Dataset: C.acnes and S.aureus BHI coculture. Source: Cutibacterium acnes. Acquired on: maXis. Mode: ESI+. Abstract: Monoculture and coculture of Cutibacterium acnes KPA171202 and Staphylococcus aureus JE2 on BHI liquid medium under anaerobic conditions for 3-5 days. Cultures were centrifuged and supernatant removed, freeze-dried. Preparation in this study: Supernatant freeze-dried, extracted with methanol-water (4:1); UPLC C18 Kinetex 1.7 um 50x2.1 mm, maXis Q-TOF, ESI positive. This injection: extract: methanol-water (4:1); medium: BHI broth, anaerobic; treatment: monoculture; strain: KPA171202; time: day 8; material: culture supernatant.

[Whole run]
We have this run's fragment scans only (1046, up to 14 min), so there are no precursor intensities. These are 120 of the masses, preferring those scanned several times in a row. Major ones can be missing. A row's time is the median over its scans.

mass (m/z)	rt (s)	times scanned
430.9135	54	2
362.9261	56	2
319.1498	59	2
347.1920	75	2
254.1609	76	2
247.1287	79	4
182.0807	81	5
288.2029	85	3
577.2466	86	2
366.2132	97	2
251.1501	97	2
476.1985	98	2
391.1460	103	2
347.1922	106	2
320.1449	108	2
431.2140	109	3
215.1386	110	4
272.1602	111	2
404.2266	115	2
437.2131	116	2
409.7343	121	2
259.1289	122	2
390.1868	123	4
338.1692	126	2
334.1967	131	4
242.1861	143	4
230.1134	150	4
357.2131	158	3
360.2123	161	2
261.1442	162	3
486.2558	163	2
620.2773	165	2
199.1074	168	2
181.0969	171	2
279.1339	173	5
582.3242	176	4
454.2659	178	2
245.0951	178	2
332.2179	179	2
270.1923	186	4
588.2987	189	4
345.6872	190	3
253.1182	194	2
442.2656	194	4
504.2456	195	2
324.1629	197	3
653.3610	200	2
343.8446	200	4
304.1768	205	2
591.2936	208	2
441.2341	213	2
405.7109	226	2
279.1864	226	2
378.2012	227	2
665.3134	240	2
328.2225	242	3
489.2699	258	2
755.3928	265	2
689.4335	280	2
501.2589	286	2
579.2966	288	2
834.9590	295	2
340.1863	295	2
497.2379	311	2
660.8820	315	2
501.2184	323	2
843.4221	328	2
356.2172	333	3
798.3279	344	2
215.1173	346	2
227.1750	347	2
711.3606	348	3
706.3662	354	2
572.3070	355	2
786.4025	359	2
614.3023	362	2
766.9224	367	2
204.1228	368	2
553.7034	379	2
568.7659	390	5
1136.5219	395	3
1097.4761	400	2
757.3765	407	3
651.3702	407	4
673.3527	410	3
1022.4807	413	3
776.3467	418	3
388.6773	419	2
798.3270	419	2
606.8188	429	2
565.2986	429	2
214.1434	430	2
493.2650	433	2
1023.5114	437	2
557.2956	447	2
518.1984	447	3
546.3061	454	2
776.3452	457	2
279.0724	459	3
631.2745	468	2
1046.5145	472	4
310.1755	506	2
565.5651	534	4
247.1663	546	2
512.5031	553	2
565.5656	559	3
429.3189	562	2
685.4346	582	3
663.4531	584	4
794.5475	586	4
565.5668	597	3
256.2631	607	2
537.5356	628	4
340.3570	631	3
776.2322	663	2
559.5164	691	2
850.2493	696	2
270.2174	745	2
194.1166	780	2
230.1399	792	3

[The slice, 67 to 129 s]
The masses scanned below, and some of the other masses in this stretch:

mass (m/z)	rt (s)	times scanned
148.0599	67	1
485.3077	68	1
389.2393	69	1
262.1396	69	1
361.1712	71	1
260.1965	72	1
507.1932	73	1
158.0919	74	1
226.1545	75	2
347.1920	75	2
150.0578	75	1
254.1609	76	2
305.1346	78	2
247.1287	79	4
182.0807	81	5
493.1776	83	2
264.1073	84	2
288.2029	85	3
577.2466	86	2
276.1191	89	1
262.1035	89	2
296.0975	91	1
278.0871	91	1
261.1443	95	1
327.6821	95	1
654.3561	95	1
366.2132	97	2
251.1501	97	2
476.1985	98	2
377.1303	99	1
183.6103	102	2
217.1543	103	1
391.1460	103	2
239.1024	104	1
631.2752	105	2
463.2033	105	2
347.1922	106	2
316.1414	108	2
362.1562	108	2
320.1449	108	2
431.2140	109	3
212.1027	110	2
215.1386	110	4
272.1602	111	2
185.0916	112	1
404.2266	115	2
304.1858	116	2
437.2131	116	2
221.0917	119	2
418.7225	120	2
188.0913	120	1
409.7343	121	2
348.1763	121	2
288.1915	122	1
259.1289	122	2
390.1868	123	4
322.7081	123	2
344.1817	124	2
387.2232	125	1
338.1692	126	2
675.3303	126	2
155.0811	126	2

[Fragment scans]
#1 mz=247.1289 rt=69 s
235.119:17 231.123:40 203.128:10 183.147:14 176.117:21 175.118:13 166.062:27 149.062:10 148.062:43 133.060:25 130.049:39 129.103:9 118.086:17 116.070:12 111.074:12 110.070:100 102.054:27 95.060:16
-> Mass differences fit C5H7NO3 to 118.086. Small ions: 130.049 C5H8NO3+, 118.086 C5H12NO2+, 116.070 C5H10NO2+, 110.070 C5H8N3+, 95.060 C5H7N2+. Commonly read as 110.070 (histidine immonium), though other structures fit. Formula: undetermined. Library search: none.

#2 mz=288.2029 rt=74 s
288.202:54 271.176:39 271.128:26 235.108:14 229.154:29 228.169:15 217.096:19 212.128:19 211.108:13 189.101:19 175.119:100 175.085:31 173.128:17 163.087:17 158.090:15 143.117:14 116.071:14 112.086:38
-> Ion formula probably C12H26N5O3+.
Chance of each structure for C12H25N5O3 [M+H]+:
- NCCCCCC(=O)NC(CCCN=C(N)N)C(=O)O, p=0.29
- Arginylleucine, CC(C)CC(NC(=O)C(N)CCCNC(=N)N)C(=O)O, p=0.09
- LR dipeptide, CC(C)CC(N)C(=O)NC(CCCN=C(N)N)C(=O)O, p=0.06
- something else, p=0.56
Annotated peaks:
- 288.202 precursor
- 271.176 C12H23N4O3+ loss of NH3
- 229.154 C11H21N2O3+ loss of CH5N3
- 228.169 C11H22N3O2+ loss of CH4N2O
- 175.119 C6H15N4O2+ loss of C6H11NO
- 173.128 C8H17N2O2+ loss of C4H9N3O
- 163.087 C9H11N2O+
- 143.117 C7H15N2O+ loss of C5H11N3O2
- 116.071 C5H10NO2+ loss of C7H16N4O
- 112.086 C5H10N3+ loss of C7H16N2O3

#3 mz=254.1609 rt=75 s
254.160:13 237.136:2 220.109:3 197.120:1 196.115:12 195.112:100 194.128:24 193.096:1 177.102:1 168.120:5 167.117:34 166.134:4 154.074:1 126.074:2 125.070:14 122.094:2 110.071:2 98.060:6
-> Composition C11H20N5O2+; not identified further.
Annotated peaks:
- 254.160 precursor
- 195.112 C10H15N2O2+ loss of CH5N3
- 194.128 C10H16N3O+ loss of CH4N2O
- 167.117 C9H15N2O+ loss of C2H5N3O
- 166.134 C9H16N3+ loss of C2H4N2O2
- 125.070 C6H9N2O+ loss of C5H11N3O
- 98.060 C5H8NO+ loss of C6H12N4O

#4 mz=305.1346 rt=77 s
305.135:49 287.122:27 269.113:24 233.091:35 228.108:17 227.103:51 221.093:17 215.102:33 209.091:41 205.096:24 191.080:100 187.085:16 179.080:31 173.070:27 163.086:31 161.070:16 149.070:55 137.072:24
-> [M+H]+ of C12H20N2O7; probably Deoxyfructosazine, OCC(O)C(O)Cc1cnc(C(O)C(O)C(O)CO)cn1 or a near isomer.
Chance of each structure for C12H20N2O7 [M+H]+:
- Deoxyfructosazine, OCC(O)C(O)Cc1cnc(C(O)C(O)C(O)CO)cn1, p=0.19
- OCC(O)C(O)Cc1cncc(C(O)C(O)C(O)CO)n1, p=0.12
- something else, p=0.69
Annotated peaks:
- 305.135 precursor
- 287.122 C12H19N2O6+ loss of H2O
- 269.113 C12H17N2O5+ loss of 2 H2O
- 233.091 C12H13N2O3+
- 215.102 C9H15N2O4+ loss of C3H6O3
- 209.091 C10H13N2O3+
- 205.096 C11H13N2O2+
- 191.080 C10H11N2O2+
- 179.080 C9H11N2O2+
- 173.070 C10H9N2O+
- 163.086 C9H11N2O+
- 161.070 C9H9N2O+
- 149.070 C8H9N2O+

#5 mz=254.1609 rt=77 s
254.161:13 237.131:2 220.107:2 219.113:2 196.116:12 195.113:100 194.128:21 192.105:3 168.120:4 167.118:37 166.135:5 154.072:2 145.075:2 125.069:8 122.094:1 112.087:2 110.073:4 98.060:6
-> [M+H]+ of C11H19N5O2; a weak lead is Verpacamide A, NC(N)=NCCCC1NC(=O)C2CCCN2C1=O or something close to it. Likely class: Carboxylic acids and derivatives.
Annotated peaks:
- 254.161 precursor
- 195.113 C10H15N2O2+ loss of CH5N3
- 194.128 C10H16N3O+ loss of CH4N2O
- 167.118 C9H15N2O+ loss of C2H5N3O
- 98.060 C5H8NO+ loss of C6H12N4O

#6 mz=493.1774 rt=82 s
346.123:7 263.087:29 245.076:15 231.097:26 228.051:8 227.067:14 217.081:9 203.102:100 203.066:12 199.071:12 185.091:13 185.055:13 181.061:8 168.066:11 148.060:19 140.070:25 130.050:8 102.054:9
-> Ion C18H29N4O12+, likely [M+H]+ of C18H28N4O12; structure open. Likely class: Polypeptides.
Chance of each structure for C18H28N4O12 [M+H]+:
- CC(O)C(N)C(=O)NC(CCC(=O)O)C(=O)NC(CC(=O)O)C(=O)NC(CCC(=O)O)C(=O)O (in silico), p=0.12
- something else, p=0.88
Annotated peaks:
- 346.123 C13H20N3O8+ loss of C5H9NO4
- 263.087 C9H15N2O7+
- 245.076 C9H13N2O6+
- 231.097 C9H15N2O5+
- 217.081 C8H13N2O5+
- 203.102 C8H15N2O4+
- 203.066 C7H11N2O5+
- 199.071 C8H11N2O4+
- 185.091 C8H13N2O3+
- 185.055 C7H9N2O4+
- 181.061 C8H9N2O3+
- 168.066 C8H10NO3+
- 148.060 C5H10NO4+
- 140.070 C7H10NO2+
- 130.050 C5H8NO3+
- 102.054 C4H8NO2+

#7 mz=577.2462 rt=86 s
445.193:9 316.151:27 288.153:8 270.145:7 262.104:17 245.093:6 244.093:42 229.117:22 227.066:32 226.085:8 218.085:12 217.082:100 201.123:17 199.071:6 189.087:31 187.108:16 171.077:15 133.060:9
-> Ion C22H37N6O12+, likely [M+H]+ of C22H36N6O12; structure open.
Annotated peaks:
- 244.093 C11H16O6+•
- 229.117 C10H17N2O4+
- 226.085 C14H12NO2+
- 201.123 C9H17N2O3+
- 171.077 C10H9N3+•
- 133.060 C4H9N2O3+

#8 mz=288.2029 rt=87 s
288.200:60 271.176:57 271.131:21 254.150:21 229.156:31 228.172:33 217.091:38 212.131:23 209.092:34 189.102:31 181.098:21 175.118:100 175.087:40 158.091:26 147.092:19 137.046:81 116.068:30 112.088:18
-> Mass differences fit NH3 to 271.176. Small ions: 158.091 C6H12N3O2+. Formula: undetermined. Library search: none.

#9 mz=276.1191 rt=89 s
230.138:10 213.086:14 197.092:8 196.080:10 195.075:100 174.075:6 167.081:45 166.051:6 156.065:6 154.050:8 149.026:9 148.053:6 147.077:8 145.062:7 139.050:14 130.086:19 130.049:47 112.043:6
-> Ion C10H18N3O6+, likely [M+H]+ of C10H17N3O6; structure open.
Annotated peaks:
- 213.086 C9H13N2O4+ loss of CH5NO2
- 195.075 C9H11N2O3+
- 174.075 C7H12NO4+ loss of C3H6N2O2
- 167.081 C8H11N2O2+ loss of C2H7NO4
- 156.065 C7H10NO3+ loss of C3H8N2O3
- 154.050 C7H8NO3+ loss of C3H10N2O3
- 139.050 C6H7N2O2+ loss of C4H11NO4
- 130.086 C6H12NO2+ loss of C4H6N2O4
- 130.049 C5H8NO3+ loss of C5H10N2O3

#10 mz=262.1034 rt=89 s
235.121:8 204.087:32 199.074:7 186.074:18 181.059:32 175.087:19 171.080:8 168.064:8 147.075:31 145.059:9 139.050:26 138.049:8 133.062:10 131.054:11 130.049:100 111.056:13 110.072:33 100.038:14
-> Small ions: 147.075 C5H11N2O3+, 145.059 C5H9N2O3+, 130.049 C5H8NO3+. Formula: undetermined. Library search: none.

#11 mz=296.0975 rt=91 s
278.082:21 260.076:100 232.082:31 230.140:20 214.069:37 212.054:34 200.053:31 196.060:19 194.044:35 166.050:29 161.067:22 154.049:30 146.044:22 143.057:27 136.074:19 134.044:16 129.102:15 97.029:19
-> Ion C10H18NO9+, likely [M+H]+ of C10H17NO9; structure open.
Chance of each structure for C10H17NO9 [M+H]+:
- O=C(O)CC(NCC(=O)C(O)C(O)C(O)CO)C(=O)O, p=0.18
- something else, p=0.82
Annotated peaks:
- 260.076 C10H14NO7+ loss of 2 H2O
- 214.069 C9H12NO5+
- 212.054 C9H10NO5+
- 196.060 C9H10NO4+
- 194.044 C9H8NO4+
- 166.050 C8H8NO3+
- 154.049 C7H8NO3+
- 146.044 C5H8NO4+ loss of C5H10O5
- 134.044 C4H8NO4+ loss of C6H10O5
- 97.029 C5H5O2+ loss of C5H13NO7

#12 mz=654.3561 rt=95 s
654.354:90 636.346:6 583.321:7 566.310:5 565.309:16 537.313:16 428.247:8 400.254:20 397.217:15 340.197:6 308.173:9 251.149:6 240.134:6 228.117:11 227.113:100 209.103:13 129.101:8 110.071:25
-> Ion C28H48N9O9+, likely [M+H]+ of C28H47N9O9; structure open.
Annotated peaks:
- 654.354 precursor
- 636.346 C28H46N9O8+ loss of H2O
- 240.134 C11H18N3O3+
- 227.113 C9H15N4O3+
- 209.103 C9H13N4O2+
- 129.101 C6H13N2O+
- 110.071 C5H8N3+

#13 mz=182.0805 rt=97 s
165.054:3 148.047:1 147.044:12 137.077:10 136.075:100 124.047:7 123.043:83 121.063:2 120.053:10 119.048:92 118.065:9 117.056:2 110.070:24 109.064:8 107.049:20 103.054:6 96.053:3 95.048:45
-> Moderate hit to Tyrosine, NC(Cc1ccc(O)cc1)C(=O)O; C9H11NO3 as [M+H]+. The formula is firmer than the structure. Alternative with the same formula: o-Tyrosine (NC(Cc1ccccc1O)C(=O)O).
Annotated peaks:
- 165.054 C9H9O3+ loss of NH3
- 147.044 C9H7O2+ loss of H2O + NH3
- 136.075 C8H10NO+ loss of CH2O2
- 123.043 C7H7O2+ loss of C2H5NO
- 121.063 C8H9O+ loss of CH3NO2
- 119.048 C8H7O+ loss of CH5NO2
- 109.064 C7H9O+ loss of C2H3NO2
- 107.049 C7H7O+ loss of C2H5NO2
- 103.054 C8H7+ loss of CH5NO3
- 95.048 C6H7O+ loss of C3H5NO2

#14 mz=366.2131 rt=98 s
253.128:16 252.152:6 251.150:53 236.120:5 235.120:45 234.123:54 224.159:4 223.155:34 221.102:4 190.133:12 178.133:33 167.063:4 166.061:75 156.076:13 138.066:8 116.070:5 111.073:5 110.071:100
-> Ion C17H28N5O4+, likely [M+H]+ of C17H27N5O4; structure open.
Chance of each structure for C17H27N5O4 [M+H]+:
- CC(C)CC(N)C(=O)NC(Cc1cnc[nH]1)C(=O)N1CCCC1C(=O)O, p=0.47
- CCC(C)C(N)C(=O)NC(Cc1cnc[nH]1)C(=O)N1CCCC1C(=O)O, p=0.11
- something else, p=0.42
Annotated peaks:
- 253.128 C11H17N4O3+ loss of C6H11NO
- 251.150 C12H19N4O2+ loss of C5H9NO2
- 235.120 C13H17NO3+•
- 234.123 C12H16N3O2+ loss of C5H12N2O2
- 223.155 C11H19N4O+ loss of C6H9NO3
- 190.133 C11H16N3+ loss of C6H12N2O4
- 178.133 C10H16N3+ loss of C7H12N2O4
- 166.061 C7H8N3O2+
- 156.076 C6H10N3O2+
- 138.066 C6H8N3O+
- 116.070 C5H10NO2+
- 110.071 C5H8N3+

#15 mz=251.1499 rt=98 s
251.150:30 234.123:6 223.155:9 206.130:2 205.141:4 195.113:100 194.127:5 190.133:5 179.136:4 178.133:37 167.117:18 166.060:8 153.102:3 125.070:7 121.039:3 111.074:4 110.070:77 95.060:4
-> Composition C12H19N4O2+; not identified further.
Annotated peaks:
- 251.150 precursor
- 234.123 C12H16N3O2+ loss of NH3
- 223.155 C11H19N4O+ loss of CO
- 195.113 C10H15N2O2+ loss of C2H4N2
- 194.127 C10H16N3O+ loss of C2H3NO
- 190.133 C11H16N3+ loss of CH3NO2
- 178.133 C10H16N3+ loss of C2H3NO2
- 167.117 C9H15N2O+ loss of C3H4N2O
- 166.060 C7H8N3O2+ loss of C5H11N
- 125.070 C6H9N2O+ loss of C6H10N2O
- 110.070 C5H8N3+ loss of C7H11NO2
- 95.060 C5H7N2+ loss of C7H12N2O2

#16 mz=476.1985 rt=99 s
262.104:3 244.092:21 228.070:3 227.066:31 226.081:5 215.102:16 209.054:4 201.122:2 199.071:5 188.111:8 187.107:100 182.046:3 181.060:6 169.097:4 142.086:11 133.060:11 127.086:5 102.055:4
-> Ion C18H30N5O10+, likely [M+H]+ of C18H29N5O10; structure open.
Chance of each structure for C18H29N5O10 [M+H]+:
- CC(C)C(NC(=O)C(N)CC(=O)O)C(=O)NC(CCC(=O)O)C(=O)NC(CC(N)=O)C(=O)O (in silico), p=0.19
- something else, p=0.81
Annotated peaks:
- 244.092 C9H14N3O5+
- 227.066 C9H11N2O5+
- 226.081 C9H12N3O4+
- 215.102 C9H15N2O4+
- 199.071 C8H11N2O4+
- 187.107 C8H15N2O3+
- 181.060 C8H9N2O3+
- 169.097 C8H13N2O2+
- 142.086 C7H12NO2+
- 133.060 C4H9N2O3+
- 127.086 C6H11N2O+
- 102.055 C4H8NO2+

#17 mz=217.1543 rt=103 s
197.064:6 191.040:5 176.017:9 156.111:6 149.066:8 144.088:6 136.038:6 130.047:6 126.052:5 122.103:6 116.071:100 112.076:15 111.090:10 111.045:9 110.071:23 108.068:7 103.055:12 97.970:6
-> Ion formula probably C10H21N2O3+.
Annotated peaks:
- 116.071 C5H10NO2+ loss of C5H11NO
- 112.076 C6H10NO+ loss of C4H11NO2
- 111.090 C6H11N2+ loss of C4H10O3
- 103.055 C8H7+

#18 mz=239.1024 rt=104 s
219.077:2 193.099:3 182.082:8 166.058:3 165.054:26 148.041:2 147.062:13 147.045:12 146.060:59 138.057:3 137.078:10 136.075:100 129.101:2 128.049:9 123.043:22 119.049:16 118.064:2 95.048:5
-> Level 3: C11H14N2O4 | [M+H]+ | Gly-Tyr or isomer | NCC(=O)NC(Cc1ccc(O)cc1)C(=O)O.
Annotated peaks:
- 165.054 C9H9O3+ loss of C2H6N2O
- 136.075 C8H10NO+ loss of C3H5NO3
- 123.043 C7H7O2+ loss of C4H8N2O2
- 119.049 C8H7O+ loss of C3H8N2O3
- 118.064 C8H8N+ loss of C3H7NO4
- 95.048 C6H7O+ loss of C5H8N2O3

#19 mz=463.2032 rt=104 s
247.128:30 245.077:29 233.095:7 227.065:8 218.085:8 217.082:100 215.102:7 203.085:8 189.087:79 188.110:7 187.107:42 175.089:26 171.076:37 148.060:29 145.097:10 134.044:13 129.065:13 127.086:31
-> Ion C18H31N4O10+, likely [M+H]+ of C18H30N4O10; structure open. Likely class: Polypeptides.
Chance of each structure for C18H30N4O10 [M+H]+:
- CC(C)C(NC(=O)C(CC(=O)O)NC(=O)C(N)C(C)O)C(=O)NC(CCC(=O)O)C(=O)O (in silico), p=0.10
- something else, p=0.90
Annotated peaks:
- 247.128 C10H19N2O5+
- 227.065 C9H11N2O5+
- 217.082 C8H13N2O5+
- 215.102 C9H15N2O4+
- 203.085 C16H11+
- 189.087 C7H13N2O4+
- 187.107 C8H15N2O3+
- 171.076 C7H11N2O3+
- 148.060 C5H10NO4+
- 145.097 C6H13N2O2+
- 134.044 C4H8NO4+
- 129.065 C5H9N2O2+
- 127.086 C6H11N2O+

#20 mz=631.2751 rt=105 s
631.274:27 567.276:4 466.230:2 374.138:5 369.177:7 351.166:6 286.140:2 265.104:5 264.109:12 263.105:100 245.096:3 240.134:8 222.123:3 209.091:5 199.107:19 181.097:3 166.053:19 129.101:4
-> Ion C26H43N6O10S+, likely [M+H]+ of C26H42N6O10S; structure open.
Chance of each structure for C26H42N6O10S [M+H]+:
- CS(=O)CCC(NC(=O)C1CCCN1C(=O)C(CCC(=O)O)NC(=O)C(CCCCN)NC(=O)C1CCC(=O)N1)C(=O)O (in silico), p=0.23
- something else, p=0.77
Annotated peaks:
- 631.274 precursor
- 240.134 C11H18N3O3+
- 209.091 C10H13N2O3+
- 199.107 C9H15N2O3+
- 166.053 C5H12NO3S+
- 129.101 C6H13N2O+

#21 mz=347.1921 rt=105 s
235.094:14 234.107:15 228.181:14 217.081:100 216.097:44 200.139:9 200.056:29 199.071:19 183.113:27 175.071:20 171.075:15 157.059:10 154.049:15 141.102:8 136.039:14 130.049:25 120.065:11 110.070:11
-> Ion C14H27N4O6+, likely [M+H]+ of C14H26N4O6; structure open.
Chance of each structure for C14H26N4O6 [M+H]+:
- Ile-Asn-Thr, CCC(C)C(N)C(=O)NC(CC(N)=O)C(=O)NC(C(=O)O)C(C)O, p=0.10
- Leu-Asn-Thr, CC(C)CC(N)C(=O)NC(CC(N)=O)C(=O)NC(C(=O)O)C(C)O, p=0.08
- something else, p=0.82
Annotated peaks:
- 235.094 C11H13N3O3+•
- 234.107 C8H16N3O5+ loss of C6H11NO
- 217.081 C8H13N2O5+ loss of C6H14N2O
- 216.097 C8H14N3O4+ loss of C6H13NO2
- 200.139 C9H18N3O2+ loss of C5H9NO4
- 199.071 C8H11N2O4+ loss of C6H16N2O2
- 183.113 C9H15N2O2+ loss of C5H12N2O4
- 175.071 C6H11N2O4+ loss of C8H16N2O2
- 171.075 C7H11N2O3+ loss of C7H16N2O3
- 157.059 C6H9N2O3+ loss of C8H18N2O3
- 154.049 C7H8NO3+ loss of C7H19N3O3
- 141.102 C7H13N2O+
- 136.039 C7H6NO2+
- 130.049 C5H8NO3+
- 120.065 C4H10NO3+
- 110.070 C5H8N3+

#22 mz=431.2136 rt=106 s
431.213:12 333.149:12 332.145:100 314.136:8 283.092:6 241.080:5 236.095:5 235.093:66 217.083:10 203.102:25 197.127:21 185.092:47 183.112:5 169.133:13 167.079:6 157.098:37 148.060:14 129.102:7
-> Ion C18H31N4O8+, likely [M+H]+ of C18H30N4O8; structure open.
Chance of each structure for C18H30N4O8 [M+H]+:
- CC(C)C(N)C(=O)N1CCCC1C(=O)NC(CO)C(=O)NC(CCC(=O)O)C(=O)O (in silico), p=0.19
- something else, p=0.81
Annotated peaks:
- 431.213 precursor
- 332.145 C13H22N3O7+ loss of C5H9NO
- 283.092 C12H15N2O6+ loss of C6H16N2O2
- 241.080 C10H13N2O5+ loss of C8H18N2O3
- 217.083 C11H11N3O2+•
- 203.102 C8H15N2O4+
- 197.127 C10H17N2O2+
- 185.092 C8H13N2O3+
- 183.112 C9H15N2O2+
- 169.133 C9H17N2O+
- 148.060 C5H10NO4+
- 129.102 C6H13N2O+

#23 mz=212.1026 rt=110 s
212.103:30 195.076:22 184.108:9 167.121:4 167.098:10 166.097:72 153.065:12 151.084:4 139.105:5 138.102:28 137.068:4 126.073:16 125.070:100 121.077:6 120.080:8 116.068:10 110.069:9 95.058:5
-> Ion C9H14N3O3+, likely [M+H]+ of C9H13N3O3; structure open.
Annotated peaks:
- 212.103 precursor
- 195.076 C9H11N2O3+ loss of NH3
- 184.108 C8H14N3O2+ loss of CO
- 166.097 C8H12N3O+ loss of CH2O2
- 153.065 C7H9N2O2+ loss of C2H5NO
- 138.102 C7H12N3+ loss of C2H2O3
- 125.070 C6H9N2O+ loss of C3H5NO2
- 120.080 C8H10N+ loss of CH4N2O3

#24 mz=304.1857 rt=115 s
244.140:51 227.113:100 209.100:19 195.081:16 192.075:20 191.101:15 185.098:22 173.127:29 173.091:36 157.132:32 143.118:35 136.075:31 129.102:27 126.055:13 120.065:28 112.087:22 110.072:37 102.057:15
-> Ion C13H26N3O5+, likely [M+H]+ of C13H25N3O5; structure open.
Annotated peaks:
- 191.101 C7H15N2O4+ loss of C6H11NO
- 173.127 C8H17N2O2+ loss of C5H9NO3
- 173.091 C7H13N2O3+ loss of C6H13NO2
- 157.132 C8H17N2O+ loss of C5H9NO4
- 143.118 C7H15N2O+ loss of C6H11NO4
- 136.075 C8H10NO+
- 129.102 C6H13N2O+ loss of C7H13NO4
- 126.055 C6H8NO2+ loss of C7H18N2O3
- 120.065 C4H10NO3+ loss of C9H16N2O2

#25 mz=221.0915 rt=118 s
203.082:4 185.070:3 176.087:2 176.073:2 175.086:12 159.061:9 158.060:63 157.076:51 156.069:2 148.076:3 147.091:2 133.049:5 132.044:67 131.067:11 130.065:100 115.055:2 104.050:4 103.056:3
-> Ion C11H13N2O3+, likely [M+H]+ of C11H12N2O3; structure open.
Chance of each structure for C11H12N2O3 [M+H]+:
- Oxindolylalanine, NC(CC1C(=O)Nc2ccccc21)C(=O)O, p=0.39
- 2-amino-3-(3-hydroxyindol-3-yl)propanoic acid, NC(CC1(O)C=Nc2ccccc21)C(=O)O, p=0.05
- 2-(3-amino-2-oxo-3,4-dihydro-1H-quinolin-4-yl)acetic acid, NC1C(=O)Nc2ccccc2C1CC(=O)O, p=0.04
- NC1CC2(O)C(O)c3ccccc3N2C1=O (in silico), p=0.03
- something else, p=0.49
Annotated peaks:
- 175.086 C10H11N2O+ loss of CH2O2
- 158.060 C10H8NO+ loss of CH5NO2
- 157.076 C10H9N2+ loss of CH2O2 + H2O
- 132.044 C8H6NO+ loss of C3H7NO2
- 130.065 C9H8N+ loss of C2H5NO3

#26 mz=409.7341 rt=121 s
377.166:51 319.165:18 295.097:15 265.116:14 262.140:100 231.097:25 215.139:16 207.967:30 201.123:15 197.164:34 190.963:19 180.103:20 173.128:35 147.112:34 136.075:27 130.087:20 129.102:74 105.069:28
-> Small ions: 147.112 C6H15N2O2+, 136.075 C8H10NO+, 129.102 C6H13N2O+, 105.069 C8H9+. Commonly read as 136.075 (tyrosine immonium), though other structures fit. Formula: undetermined. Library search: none.

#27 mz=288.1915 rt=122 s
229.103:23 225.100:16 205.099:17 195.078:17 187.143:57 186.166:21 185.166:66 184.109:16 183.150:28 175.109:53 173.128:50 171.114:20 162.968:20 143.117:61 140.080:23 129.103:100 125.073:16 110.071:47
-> Small ions: 143.117 C7H15N2O+, 110.071 C5H8N3+. Commonly read as 110.071 (histidine immonium), though other structures fit. Formula: undetermined. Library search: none.

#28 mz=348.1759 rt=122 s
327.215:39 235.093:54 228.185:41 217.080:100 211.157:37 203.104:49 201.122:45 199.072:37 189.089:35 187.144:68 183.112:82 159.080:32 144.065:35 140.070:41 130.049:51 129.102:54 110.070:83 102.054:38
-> Ion C14H26N3O7+, likely [M+H]+ of C14H25N3O7; structure open.
Annotated peaks:
- 235.093 C11H13N3O3+•
- 217.080 C8H13N2O5+ loss of C6H13NO2
- 203.104 C11H13N3O+•
- 201.122 C9H17N2O3+ loss of C5H9NO4
- 199.072 C11H9N3O+•
- 189.089 C10H11N3O+•
- 183.112 C9H15N2O2+ loss of C5H11NO5
- 159.080 C11H11O+
- 144.065 C6H10NO3+
- 140.070 C7H10NO2+
- 130.049 C5H8NO3+
- 129.102 C6H13N2O+
- 110.070 C5H8N3+
- 102.054 C4H8NO2+

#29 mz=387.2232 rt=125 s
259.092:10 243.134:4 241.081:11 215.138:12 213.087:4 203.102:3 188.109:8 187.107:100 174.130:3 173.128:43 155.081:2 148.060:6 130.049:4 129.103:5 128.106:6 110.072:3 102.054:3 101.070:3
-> Ion C17H31N4O6+, likely [M+H]+ of C17H30N4O6; structure open.
Chance of each structure for C17H30N4O6 [M+H]+:
- CCC(C)C(NC(=O)C(N)CO)C(=O)N1CCCC1C(=O)NC(C)C(=O)O (in silico), p=0.08
- CC(C)CC(NC(=O)C(N)CO)C(=O)N1CCCC1C(=O)NC(C)C(=O)O (in silico), p=0.07
- CC(NC(=O)C1CCCN1C(=O)C(NC(=O)C(N)C(C)O)C(C)C)C(=O)O (in silico), p=0.03
- something else, p=0.82
Annotated peaks:
- 259.092 C10H15N2O6+ loss of C7H16N2
- 241.081 C10H13N2O5+ loss of C7H18N2O
- 215.138 C10H19N2O3+ loss of C7H12N2O3
- 187.107 C8H15N2O3+
- 173.128 C8H17N2O2+
- 148.060 C5H10NO4+
- 129.103 C6H13N2O+
- 128.106 C7H14NO+

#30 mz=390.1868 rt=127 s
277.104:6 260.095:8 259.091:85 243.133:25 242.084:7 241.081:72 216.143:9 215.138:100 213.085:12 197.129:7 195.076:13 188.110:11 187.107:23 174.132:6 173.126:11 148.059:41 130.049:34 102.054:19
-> Ion C16H28N3O8+, likely [M+H]+ of C16H27N3O8; structure open.
Chance of each structure for C16H27N3O8 [M+H]+:
- Ile-Glu-Glu, CCC(C)C(N)C(=O)NC(CCC(=O)O)C(=O)NC(CCC(=O)O)C(=O)O, p=0.08
- Leu-Glu-Glu, CC(C)CC(N)C(=O)NC(CCC(=O)O)C(=O)NC(CCC(=O)O)C(=O)O, p=0.08
- something else, p=0.84
Annotated peaks:
- 259.091 C10H15N2O6+ loss of C6H13NO2
- 243.133 C11H19N2O4+ loss of C5H9NO4
- 241.081 C10H13N2O5+ loss of C6H15NO3
- 215.138 C10H19N2O3+ loss of C6H9NO5
- 213.085 C9H13N2O4+ loss of C7H15NO4
- 195.076 C9H11N2O3+ loss of C7H17NO5
- 187.107 C8H15N2O3+
- 148.059 C5H10NO4+
- 130.049 C5H8NO3+
- 102.054 C4H8NO2+

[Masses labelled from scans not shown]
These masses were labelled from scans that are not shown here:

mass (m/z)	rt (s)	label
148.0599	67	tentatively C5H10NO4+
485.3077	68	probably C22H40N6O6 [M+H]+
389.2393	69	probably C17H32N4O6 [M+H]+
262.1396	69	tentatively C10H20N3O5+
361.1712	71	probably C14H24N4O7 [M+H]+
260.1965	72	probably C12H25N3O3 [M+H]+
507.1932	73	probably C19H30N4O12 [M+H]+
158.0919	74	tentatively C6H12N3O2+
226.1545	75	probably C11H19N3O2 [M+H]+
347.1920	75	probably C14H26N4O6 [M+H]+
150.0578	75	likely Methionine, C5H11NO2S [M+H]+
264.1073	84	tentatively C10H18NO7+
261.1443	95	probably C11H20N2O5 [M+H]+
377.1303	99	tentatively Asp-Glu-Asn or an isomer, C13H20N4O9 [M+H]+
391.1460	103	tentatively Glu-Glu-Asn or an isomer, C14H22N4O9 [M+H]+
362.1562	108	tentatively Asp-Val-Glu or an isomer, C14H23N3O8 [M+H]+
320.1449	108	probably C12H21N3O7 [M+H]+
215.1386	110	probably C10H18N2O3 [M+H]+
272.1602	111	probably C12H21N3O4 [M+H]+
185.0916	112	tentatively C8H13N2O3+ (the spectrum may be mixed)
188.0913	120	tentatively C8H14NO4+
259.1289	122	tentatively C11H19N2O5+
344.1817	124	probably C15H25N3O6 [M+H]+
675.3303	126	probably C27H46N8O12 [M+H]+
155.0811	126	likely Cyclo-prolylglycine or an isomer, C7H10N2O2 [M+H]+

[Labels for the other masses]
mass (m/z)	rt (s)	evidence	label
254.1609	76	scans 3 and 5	tentatively Verpacamide A or an isomer, C11H19N5O2 [M+H]+
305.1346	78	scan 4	likely Deoxyfructosazine or an isomer, C12H20N2O7 [M+H]+
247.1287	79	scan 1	unknown
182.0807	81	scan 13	tentatively Tyrosine or an isomer, C9H11NO3 [M+H]+
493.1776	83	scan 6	probably C18H28N4O12 [M+H]+
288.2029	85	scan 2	tentatively C12H26N5O3+
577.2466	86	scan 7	probably C22H36N6O12 [M+H]+
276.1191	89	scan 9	probably C10H17N3O6 [M+H]+
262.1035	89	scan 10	unknown
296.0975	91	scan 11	probably C10H17NO9 [M+H]+
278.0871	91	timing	probably [M+H-H2O]+ of the molecule that gives 296.0975 (C10H17NO9)
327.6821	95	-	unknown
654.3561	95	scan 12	probably C28H47N9O9 [M+H]+
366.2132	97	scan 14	probably C17H27N5O4 [M+H]+
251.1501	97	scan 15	C12H19N4O2+
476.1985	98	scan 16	probably C18H29N5O10 [M+H]+
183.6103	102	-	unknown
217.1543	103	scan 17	tentatively C10H21N2O3+
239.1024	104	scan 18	tentatively Gly-Tyr or an isomer, C11H14N2O4 [M+H]+
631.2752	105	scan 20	probably C26H42N6O10S [M+H]+
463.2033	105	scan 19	probably C18H30N4O10 [M+H]+
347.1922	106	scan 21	probably C14H26N4O6 [M+H]+
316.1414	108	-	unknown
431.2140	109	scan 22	probably C18H30N4O8 [M+H]+
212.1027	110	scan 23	probably C9H13N3O3 [M+H]+
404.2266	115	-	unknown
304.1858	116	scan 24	probably C13H25N3O5 [M+H]+
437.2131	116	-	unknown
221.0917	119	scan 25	probably C11H12N2O3 [M+H]+
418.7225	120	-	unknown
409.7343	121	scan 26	unknown
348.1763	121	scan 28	probably C14H25N3O7 [M+H]+
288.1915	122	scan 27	unknown
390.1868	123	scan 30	probably C16H27N3O8 [M+H]+
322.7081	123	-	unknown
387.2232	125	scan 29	probably C17H30N4O6 [M+H]+
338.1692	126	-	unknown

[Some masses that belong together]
- At 91 s, 2 masses probably come from one molecule, C10H17NO9: 296.0975 [M+H]+ and 278.0871 [M+H-H2O]+.